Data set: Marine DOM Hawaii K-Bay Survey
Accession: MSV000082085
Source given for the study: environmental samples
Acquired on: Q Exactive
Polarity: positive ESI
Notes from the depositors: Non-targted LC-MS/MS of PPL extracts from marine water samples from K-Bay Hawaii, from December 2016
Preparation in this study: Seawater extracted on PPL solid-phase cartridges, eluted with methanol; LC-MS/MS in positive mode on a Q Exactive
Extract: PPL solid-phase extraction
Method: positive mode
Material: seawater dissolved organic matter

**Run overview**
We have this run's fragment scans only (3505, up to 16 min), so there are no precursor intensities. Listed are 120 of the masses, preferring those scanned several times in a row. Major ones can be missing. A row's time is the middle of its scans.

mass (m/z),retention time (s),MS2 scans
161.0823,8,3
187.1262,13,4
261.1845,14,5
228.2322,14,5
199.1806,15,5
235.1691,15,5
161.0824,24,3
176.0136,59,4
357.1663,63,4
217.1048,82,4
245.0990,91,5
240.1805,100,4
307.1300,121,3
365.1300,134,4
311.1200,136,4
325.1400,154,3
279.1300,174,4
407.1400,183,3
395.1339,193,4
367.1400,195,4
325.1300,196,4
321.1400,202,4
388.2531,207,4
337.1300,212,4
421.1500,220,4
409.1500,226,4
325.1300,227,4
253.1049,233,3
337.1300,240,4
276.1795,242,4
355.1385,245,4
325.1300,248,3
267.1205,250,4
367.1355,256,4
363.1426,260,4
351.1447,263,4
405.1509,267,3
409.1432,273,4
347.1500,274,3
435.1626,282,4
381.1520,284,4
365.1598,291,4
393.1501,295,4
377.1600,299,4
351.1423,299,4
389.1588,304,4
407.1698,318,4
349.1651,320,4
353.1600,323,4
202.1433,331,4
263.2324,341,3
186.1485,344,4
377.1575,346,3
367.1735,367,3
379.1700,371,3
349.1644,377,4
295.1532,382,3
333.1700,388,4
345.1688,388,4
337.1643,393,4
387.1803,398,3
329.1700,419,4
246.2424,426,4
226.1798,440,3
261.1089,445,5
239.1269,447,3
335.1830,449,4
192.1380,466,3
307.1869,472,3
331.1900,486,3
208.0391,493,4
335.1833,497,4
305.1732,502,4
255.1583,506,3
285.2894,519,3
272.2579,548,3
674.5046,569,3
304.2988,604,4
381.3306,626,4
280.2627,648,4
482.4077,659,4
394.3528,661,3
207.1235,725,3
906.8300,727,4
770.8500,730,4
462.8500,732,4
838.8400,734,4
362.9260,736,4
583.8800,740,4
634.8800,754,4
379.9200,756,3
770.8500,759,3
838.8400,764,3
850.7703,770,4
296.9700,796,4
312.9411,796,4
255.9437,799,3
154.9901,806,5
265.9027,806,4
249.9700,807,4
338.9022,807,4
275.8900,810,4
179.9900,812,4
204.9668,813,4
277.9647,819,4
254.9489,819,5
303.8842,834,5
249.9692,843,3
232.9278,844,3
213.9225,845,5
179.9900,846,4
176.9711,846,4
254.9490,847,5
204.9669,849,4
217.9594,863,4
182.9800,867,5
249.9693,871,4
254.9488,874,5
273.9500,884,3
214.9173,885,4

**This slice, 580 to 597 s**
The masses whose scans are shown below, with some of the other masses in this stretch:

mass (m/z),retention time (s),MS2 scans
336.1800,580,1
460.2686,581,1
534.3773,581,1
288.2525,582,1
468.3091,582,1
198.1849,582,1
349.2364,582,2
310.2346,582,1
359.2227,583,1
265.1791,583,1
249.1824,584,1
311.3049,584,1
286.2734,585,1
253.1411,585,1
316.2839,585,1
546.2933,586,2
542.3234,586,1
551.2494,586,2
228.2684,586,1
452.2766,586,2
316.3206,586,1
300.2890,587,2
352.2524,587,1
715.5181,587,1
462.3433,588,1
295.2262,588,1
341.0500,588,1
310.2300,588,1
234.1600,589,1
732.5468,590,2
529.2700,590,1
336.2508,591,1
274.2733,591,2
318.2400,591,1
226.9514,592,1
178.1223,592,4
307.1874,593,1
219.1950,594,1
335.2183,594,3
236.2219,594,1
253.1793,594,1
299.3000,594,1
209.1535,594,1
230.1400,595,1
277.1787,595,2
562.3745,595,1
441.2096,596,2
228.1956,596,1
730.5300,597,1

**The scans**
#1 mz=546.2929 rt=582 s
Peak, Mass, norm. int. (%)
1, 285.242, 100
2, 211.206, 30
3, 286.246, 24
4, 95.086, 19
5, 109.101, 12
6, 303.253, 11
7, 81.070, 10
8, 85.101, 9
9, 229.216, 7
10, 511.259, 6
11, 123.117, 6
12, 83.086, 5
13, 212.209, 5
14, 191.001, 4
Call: A weak lead: SQMG 14:0, C23H44O11S, [M+NH4]+.
Annotated peaks: m/z 511.259 C23H43O10S+; m/z 303.253 C17H35O4+; m/z 285.242 C17H33O3+; m/z 229.216 C14H29O2+; m/z 211.206 C14H27O+; m/z 191.001 C6H7O5S+; m/z 123.117 C9H15+; m/z 109.101 C8H13+; m/z 95.086 C7H11+; m/z 85.101 C6H13+; m/z 83.086 C6H11+; m/z 81.070 C6H9+

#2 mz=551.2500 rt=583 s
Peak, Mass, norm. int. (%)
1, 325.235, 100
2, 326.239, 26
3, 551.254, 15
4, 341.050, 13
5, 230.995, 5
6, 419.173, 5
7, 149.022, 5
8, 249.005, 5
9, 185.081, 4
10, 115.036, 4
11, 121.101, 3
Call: Appears at about the same time as scan 1, and the two masses fit one molecule, C23H44O11S, as [M+NH4]+ there and [M+Na]+ here. Probably SQMG 14:0, C23H44O11S, as [M+Na]+.
Annotated peaks: m/z 551.254 C23H44NaO11S+ precursor; m/z 419.173 C17H32NaO8S+; m/z 341.050 C9H18NaO10S+; m/z 325.235 C17H34NaO4+; m/z 185.081 C9H13O4+

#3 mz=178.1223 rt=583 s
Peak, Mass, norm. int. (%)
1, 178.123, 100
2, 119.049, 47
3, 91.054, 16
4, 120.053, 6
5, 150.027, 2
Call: The ion is C11H16NO+.
Annotated peaks: m/z 178.123 C11H16NO+ precursor; m/z 119.049 C8H7O+; m/z 91.054 C7H7+

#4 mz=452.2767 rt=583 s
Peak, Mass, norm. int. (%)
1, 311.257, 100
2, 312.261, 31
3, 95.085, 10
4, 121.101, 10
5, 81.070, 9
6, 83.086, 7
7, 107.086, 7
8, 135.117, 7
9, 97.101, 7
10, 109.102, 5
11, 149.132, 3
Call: Fragments are those of a lysophosphatidylethanolamine. Mass fits LPE 16:1, C21H42NO7P, as [M+H]+.
Annotated peaks: m/z 311.257 C19H35O3+; m/z 135.117 C10H15+; m/z 121.101 C9H13+; m/z 109.102 C8H13+; m/z 107.086 C8H11+; m/z 97.101 C7H13+; m/z 95.085 C7H11+; m/z 83.086 C6H11+; m/z 81.070 C6H9+

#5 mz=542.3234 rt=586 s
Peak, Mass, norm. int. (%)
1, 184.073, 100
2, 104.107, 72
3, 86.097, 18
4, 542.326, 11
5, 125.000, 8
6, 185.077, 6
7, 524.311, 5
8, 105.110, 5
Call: lysophosphatidylcholine; LPC 20:5; C28H48NO7P; [M+H]+. Double-bond position and branching are not determined.
Annotated peaks: m/z 542.326 C28H49NO7P+ precursor; m/z 524.311 C28H47NO6P+; m/z 184.073 C5H15NO4P+; m/z 125.000 C2H6O4P+; m/z 104.107 C5H14NO+; m/z 86.097 C5H12N+

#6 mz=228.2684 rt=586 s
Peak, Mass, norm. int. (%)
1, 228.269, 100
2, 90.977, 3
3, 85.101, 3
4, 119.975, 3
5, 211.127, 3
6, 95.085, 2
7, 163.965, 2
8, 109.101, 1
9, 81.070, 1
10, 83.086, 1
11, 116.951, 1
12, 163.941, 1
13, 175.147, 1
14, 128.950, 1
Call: Tentative composition C15H34N+.

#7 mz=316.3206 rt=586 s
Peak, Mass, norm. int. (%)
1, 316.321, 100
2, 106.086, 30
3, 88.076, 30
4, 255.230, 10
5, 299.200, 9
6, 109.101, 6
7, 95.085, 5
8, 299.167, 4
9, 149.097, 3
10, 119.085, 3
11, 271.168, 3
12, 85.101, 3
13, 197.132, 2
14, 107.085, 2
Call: The ion is C19H42NO2+.
Annotated peaks: m/z 316.321 C19H42NO2+ precursor; m/z 109.101 C8H13+; m/z 107.085 C8H11+; m/z 95.085 C7H11+; m/z 85.101 C6H13+

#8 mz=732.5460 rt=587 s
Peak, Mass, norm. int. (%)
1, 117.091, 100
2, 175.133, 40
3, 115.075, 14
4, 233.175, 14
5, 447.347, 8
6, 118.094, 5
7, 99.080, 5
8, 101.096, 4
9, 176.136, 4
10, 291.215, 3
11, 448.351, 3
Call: [M+NH4]+ of C36H74O13; best candidate, uncertain: PPG (12), CC(O)COC(C)COC(C)COC(C)COC(C)COC(C)COC(C)COC(C)COC(C)COC(C)COC(C)COC(C)CO.
Annotated peaks: m/z 233.175 C12H25O4+; m/z 175.133 C9H19O3+; m/z 117.091 C6H13O2+; m/z 115.075 C6H11O2+; m/z 101.096 C6H13O+; m/z 99.080 C6H11O+
Chance of each structure for C36H74O13 [M+NH4]+: PPG (12), CC(O)COC(C)COC(C)COC(C)COC(C)COC(C)COC(C)COC(C)COC(C)COC(C)COC(C)COC(C)CO, p=68%; OCCCOCCCOCCCOCCCOCCCOCCCOCCCOCCCOCCCOCCCOCCCOCCCO, p=5%; not listed, p=27%

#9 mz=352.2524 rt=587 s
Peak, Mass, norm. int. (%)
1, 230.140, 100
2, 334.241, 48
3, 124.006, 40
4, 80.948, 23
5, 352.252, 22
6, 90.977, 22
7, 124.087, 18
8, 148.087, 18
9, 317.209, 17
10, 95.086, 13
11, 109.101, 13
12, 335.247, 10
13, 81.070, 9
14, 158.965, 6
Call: Mass differences fit H2O to 334.241. Small ions: 109.101 C8H13+, 95.086 C7H11+, 81.070 C6H9+.

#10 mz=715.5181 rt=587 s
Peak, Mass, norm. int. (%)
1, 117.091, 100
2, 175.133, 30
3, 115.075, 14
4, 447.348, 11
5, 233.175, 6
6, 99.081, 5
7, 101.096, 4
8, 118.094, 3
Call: Appears at about the same time as scan 8, and together they fit one molecule, C36H74O13, as [M+NH4]+ there and [M+H]+ here. [M+H]+ of C36H74O13; best candidate, uncertain: PPG (12), CC(O)COC(C)COC(C)COC(C)COC(C)COC(C)COC(C)COC(C)COC(C)COC(C)COC(C)COC(C)CO.
Annotated peaks: m/z 233.175 C12H25O4+; m/z 175.133 C9H19O3+; m/z 117.091 C6H13O2+; m/z 115.075 C6H11O2+; m/z 99.081 C6H11O+
Chance of each structure for C36H74O13 [M+H]+: PPG (12), CC(O)COC(C)COC(C)COC(C)COC(C)COC(C)COC(C)COC(C)COC(C)COC(C)COC(C)COC(C)CO, p=69%; not listed, p=31%

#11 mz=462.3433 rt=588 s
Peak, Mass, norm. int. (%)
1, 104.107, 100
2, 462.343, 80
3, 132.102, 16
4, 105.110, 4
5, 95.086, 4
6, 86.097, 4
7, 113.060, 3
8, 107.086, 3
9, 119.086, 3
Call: [M+H]+ of C24H47NO7; a weak lead is LDGCC 14:0, CCCCCCCCCCCCCC(=O)OCC(O)COC(OCC[N+](C)(C)C)C(=O)[O-] or something close to it. A better scan would help confirm this.
Annotated peaks: m/z 462.343 C24H48NO7+ precursor; m/z 132.102 C6H14NO2+; m/z 104.107 C5H14NO+; m/z 95.086 C7H11+

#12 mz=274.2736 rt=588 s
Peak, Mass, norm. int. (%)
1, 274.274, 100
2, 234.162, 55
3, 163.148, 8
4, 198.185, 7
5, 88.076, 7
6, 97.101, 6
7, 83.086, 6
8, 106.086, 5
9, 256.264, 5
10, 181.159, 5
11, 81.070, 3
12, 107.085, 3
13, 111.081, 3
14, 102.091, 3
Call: Ion C16H36NO2+, likely [M+NH4]+ of C16H32O2; structure open.

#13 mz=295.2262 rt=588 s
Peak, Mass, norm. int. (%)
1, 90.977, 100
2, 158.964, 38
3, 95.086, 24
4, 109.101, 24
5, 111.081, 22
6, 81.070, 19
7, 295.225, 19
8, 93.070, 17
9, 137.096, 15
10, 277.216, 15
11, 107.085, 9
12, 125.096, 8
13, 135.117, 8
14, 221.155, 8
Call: Ion C18H31O3+, likely [M+H]+ of C18H30O3; structure open.

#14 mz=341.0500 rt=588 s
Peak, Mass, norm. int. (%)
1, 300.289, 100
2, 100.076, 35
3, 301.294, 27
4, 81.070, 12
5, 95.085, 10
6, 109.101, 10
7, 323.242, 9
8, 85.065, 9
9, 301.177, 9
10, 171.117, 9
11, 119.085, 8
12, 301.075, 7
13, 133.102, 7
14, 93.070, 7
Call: Small ions: 133.102 C10H13+, 119.085 C9H11+, 109.101 C8H13+, 95.085 C7H11+, 93.070 C7H9+, 81.070 C6H9+.

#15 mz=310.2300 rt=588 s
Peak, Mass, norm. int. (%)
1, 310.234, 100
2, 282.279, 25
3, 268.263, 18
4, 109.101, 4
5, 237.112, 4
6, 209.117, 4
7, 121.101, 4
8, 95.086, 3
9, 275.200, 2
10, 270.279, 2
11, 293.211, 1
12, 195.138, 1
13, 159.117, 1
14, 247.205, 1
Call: Small ions: 159.117 C12H15+, 121.101 C9H13+, 109.101 C8H13+, 95.086 C7H11+.

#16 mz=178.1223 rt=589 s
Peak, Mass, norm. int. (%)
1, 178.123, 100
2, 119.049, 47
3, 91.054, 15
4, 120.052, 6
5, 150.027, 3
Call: The ion is C11H16NO+.
Annotated peaks: m/z 178.123 C11H16NO+ precursor; m/z 119.049 C8H7O+; m/z 91.054 C7H7+

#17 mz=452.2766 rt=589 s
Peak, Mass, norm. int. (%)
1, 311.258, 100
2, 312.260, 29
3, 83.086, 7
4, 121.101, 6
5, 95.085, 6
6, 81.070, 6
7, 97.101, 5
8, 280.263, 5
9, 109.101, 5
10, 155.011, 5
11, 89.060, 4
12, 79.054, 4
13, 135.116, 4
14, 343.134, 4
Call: [M+H]+ of LPE 16:1, C21H42NO7P (rule-based lipid annotation).
Annotated peaks: m/z 311.258 C19H35O3+; m/z 280.263 C18H34NO+; m/z 155.011 C3H8O5P+; m/z 135.116 C10H15+; m/z 121.101 C9H13+; m/z 109.101 C8H13+; m/z 97.101 C7H13+; m/z 95.085 C7H11+; m/z 89.060 C4H9O2+; m/z 83.086 C6H11+; m/z 81.070 C6H9+; m/z 79.054 C6H7+

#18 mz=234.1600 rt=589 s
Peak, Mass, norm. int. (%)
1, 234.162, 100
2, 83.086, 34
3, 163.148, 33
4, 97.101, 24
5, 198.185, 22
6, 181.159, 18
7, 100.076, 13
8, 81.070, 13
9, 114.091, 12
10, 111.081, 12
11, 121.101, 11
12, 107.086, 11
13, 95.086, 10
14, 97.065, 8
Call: [M+H]+ of C12H24ClNO; a weak lead is 12-chlorododecanamide, NC(=O)CCCCCCCCCCCCl or something close to it.
Annotated peaks: m/z 234.162 C12H25ClNO+ precursor; m/z 198.185 C12H24NO+; m/z 121.101 C9H13+; m/z 114.091 C6H12NO+; m/z 111.081 C7H11O+; m/z 107.086 C8H11+; m/z 100.076 C5H10NO+; m/z 97.101 C7H13+; m/z 97.065 C6H9O+; m/z 95.086 C7H11+; m/z 83.086 C6H11+; m/z 81.070 C6H9+

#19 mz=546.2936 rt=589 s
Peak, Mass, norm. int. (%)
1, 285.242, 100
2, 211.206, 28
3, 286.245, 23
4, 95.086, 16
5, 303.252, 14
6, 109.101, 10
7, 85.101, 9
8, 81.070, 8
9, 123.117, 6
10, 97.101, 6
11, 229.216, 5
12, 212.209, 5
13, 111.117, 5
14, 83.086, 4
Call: Elutes with scan 2, and the two masses fit one molecule, C23H44O11S, as [M+Na]+ there and [M+NH4]+ here. A weak lead: SQMG 14:0, C23H44O11S, [M+NH4]+.
Annotated peaks: m/z 303.252 C17H35O4+; m/z 285.242 C17H33O3+; m/z 229.216 C14H29O2+; m/z 211.206 C14H27O+; m/z 123.117 C9H15+; m/z 111.117 C8H15+; m/z 109.101 C8H13+; m/z 97.101 C7H13+; m/z 95.086 C7H11+; m/z 85.101 C6H13+; m/z 81.070 C6H9+

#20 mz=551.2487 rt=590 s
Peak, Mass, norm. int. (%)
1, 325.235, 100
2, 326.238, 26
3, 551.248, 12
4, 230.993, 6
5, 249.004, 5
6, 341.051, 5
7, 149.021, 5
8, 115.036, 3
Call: Elutes with scan 1, and together they fit one molecule, C23H44O11S, as [M+NH4]+ there and [M+Na]+ here. A weak lead: SQMG 14:0, C23H44O11S, [M+Na]+.
Annotated peaks: m/z 551.248 C23H44NaO11S+ precursor; m/z 341.051 C9H18NaO10S+; m/z 325.235 C17H34NaO4+

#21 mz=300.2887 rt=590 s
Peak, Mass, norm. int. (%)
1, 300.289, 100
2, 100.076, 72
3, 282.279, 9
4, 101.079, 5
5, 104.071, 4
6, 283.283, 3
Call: The ion is C18H38NO2+.
Annotated peaks: m/z 300.289 C18H38NO2+ precursor; m/z 282.279 C18H36NO+; m/z 104.071 C4H10NO2+; m/z 100.076 C5H10NO+

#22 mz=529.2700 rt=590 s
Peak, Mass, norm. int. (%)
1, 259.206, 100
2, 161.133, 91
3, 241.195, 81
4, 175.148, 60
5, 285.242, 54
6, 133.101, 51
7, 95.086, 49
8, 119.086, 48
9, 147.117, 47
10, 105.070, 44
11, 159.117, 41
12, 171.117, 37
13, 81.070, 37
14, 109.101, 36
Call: Elutes with scan 2, and the two masses fit one molecule, C23H44O11S, as [M+Na]+ there and [M+H]+ here. So this ion is probably C23H45O11S+.
Annotated peaks: m/z 285.242 C17H33O3+; m/z 259.206 C18H27O+; m/z 241.195 C18H25+; m/z 175.148 C13H19+; m/z 171.117 C13H15+; m/z 161.133 C12H17+; m/z 159.117 C12H15+; m/z 147.117 C11H15+; m/z 133.101 C10H13+; m/z 119.086 C9H11+; m/z 109.101 C8H13+; m/z 105.070 C8H9+; m/z 95.086 C7H11+; m/z 81.070 C6H9+

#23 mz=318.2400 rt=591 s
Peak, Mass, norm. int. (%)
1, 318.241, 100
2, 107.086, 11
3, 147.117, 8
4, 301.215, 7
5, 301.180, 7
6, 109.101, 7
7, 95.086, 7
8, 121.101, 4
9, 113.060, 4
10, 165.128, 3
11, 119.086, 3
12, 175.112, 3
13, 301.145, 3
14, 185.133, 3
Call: The ion is C18H33NNaO2+. This ion alone may not settle the call.
Annotated peaks: m/z 318.241 C18H33NNaO2+ precursor; m/z 301.215 C18H30NaO2+; m/z 165.128 C11H17O+; m/z 147.117 C11H15+; m/z 121.101 C9H13+; m/z 119.086 C9H11+; m/z 113.060 C6H9O2+; m/z 109.101 C8H13+; m/z 107.086 C8H11+; m/z 95.086 C7H11+

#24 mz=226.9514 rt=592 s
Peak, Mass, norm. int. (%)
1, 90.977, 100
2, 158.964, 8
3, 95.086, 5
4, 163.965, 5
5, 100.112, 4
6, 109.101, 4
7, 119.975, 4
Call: Likely salt cluster ion.

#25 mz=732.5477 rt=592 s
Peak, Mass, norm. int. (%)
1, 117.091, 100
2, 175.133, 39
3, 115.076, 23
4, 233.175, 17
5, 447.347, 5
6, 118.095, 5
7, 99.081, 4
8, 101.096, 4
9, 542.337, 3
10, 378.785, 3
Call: [M+NH4]+ of C36H74O13, probably PPG (12), CC(O)COC(C)COC(C)COC(C)COC(C)COC(C)COC(C)COC(C)COC(C)COC(C)COC(C)COC(C)CO.
Annotated peaks: m/z 233.175 C12H25O4+; m/z 175.133 C9H19O3+; m/z 117.091 C6H13O2+; m/z 115.076 C6H11O2+; m/z 99.081 C6H11O+
Chance of each structure for C36H74O13 [M+NH4]+: PPG (12), CC(O)COC(C)COC(C)COC(C)COC(C)COC(C)COC(C)COC(C)COC(C)COC(C)COC(C)COC(C)CO, p=88%; not listed, p=12%

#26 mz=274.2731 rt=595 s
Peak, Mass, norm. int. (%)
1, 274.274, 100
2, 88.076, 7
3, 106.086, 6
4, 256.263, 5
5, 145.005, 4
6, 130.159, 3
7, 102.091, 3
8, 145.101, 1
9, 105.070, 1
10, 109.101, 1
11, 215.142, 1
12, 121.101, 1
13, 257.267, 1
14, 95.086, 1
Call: The ion is C16H36NO2+.
Annotated peaks: m/z 274.274 C16H36NO2+ precursor; m/z 256.263 C16H34NO+; m/z 121.101 C9H13+; m/z 109.101 C8H13+; m/z 95.086 C7H11+

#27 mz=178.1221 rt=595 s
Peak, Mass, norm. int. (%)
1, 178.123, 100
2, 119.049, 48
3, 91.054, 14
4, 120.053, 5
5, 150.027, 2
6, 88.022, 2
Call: The ion is C11H16NO+.
Annotated peaks: m/z 178.123 C11H16NO+ precursor; m/z 119.049 C8H7O+; m/z 91.054 C7H7+

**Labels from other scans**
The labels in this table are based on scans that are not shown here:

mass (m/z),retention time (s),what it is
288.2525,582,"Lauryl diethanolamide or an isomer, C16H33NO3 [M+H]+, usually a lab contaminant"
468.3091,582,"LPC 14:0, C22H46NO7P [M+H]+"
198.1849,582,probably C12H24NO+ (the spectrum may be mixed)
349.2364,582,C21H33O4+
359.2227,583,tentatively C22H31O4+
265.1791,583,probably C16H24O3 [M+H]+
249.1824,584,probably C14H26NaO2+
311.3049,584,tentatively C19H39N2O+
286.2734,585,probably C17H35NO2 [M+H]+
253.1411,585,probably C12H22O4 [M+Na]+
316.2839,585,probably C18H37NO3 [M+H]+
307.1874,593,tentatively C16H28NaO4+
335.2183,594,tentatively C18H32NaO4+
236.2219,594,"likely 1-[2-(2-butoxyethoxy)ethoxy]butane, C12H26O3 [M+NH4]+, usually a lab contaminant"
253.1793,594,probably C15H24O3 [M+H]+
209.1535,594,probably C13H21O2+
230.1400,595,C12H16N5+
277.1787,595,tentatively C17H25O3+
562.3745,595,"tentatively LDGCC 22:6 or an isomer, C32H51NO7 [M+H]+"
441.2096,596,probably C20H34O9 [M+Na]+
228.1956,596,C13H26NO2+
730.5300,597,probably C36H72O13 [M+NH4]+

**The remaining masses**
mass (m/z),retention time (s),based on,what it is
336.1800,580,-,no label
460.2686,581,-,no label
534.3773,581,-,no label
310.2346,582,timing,"probably [M+Na]+ of the molecule that gives 288.2525 (Lauryl diethanolamide or an isomer), usually a lab contaminant"
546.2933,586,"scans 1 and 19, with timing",probably [M+NH4]+ of the molecule that gives 551.2494 (likely SQMG 14:0)
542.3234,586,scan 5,"LPC 20:5, C28H48NO7P [M+H]+"
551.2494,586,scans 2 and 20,"likely SQMG 14:0, C23H44O11S [M+Na]+"
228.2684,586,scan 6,tentatively C15H34N+
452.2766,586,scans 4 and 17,"LPE 16:1, C21H42NO7P [M+H]+"
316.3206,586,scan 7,C19H42NO2+
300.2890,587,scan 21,C18H38NO2+
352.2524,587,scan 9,no label
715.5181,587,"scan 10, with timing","probably [M+H]+ of the molecule that gives 732.5468 (likely PPG (12)), usually a lab contaminant"
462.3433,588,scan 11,"tentatively LDGCC 14:0 or an isomer, C24H47NO7 [M+H]+"
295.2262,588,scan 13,probably C18H30O3 [M+H]+
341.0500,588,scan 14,no label
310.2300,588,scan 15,no label
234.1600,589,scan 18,"tentatively 12-chlorododecanamide or an isomer, C12H24ClNO [M+H]+"
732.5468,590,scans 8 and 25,"likely PPG (12), C36H74O13 [M+NH4]+, usually a lab contaminant"
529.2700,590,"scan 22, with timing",probably [M+H]+ of the molecule that gives 551.2494 (likely SQMG 14:0)
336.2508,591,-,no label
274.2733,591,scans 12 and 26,probably C16H32O2 [M+NH4]+
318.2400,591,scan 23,probably C18H33NNaO2+
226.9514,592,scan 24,probably a salt cluster ion
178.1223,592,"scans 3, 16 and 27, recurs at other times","C11H16NO+ (perhaps background, or a peak's tail)"
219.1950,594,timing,"probably [M+H]+ of the molecule that gives 236.2219 (likely 1-[2-(2-butoxyethoxy)ethoxy]butane), usually a lab contaminant"
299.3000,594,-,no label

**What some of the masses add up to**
- At 582 s, 2 masses probably come from one molecule, Lauryl diethanolamide or an isomer (C16H33NO3), usually a lab contaminant: 288.2525 [M+H]+ and 310.2346 [M+Na]+.
- At 586 s, 3 masses probably come from one molecule, likely SQMG 14:0 (C23H44O11S): 551.2494 [M+Na]+, 529.2700 [M+H]+ and 546.2933 [M+NH4]+.
- At 590 s, 2 masses probably come from one molecule, likely PPG (12) (C36H74O13), usually a lab contaminant: 732.5468 [M+NH4]+ and 715.5181 [M+H]+.
- At 594 s, 2 masses probably come from one molecule, likely 1-[2-(2-butoxyethoxy)ethoxy]butane (C12H26O3), usually a lab contaminant: 236.2219 [M+NH4]+ and 219.1950 [M+H]+.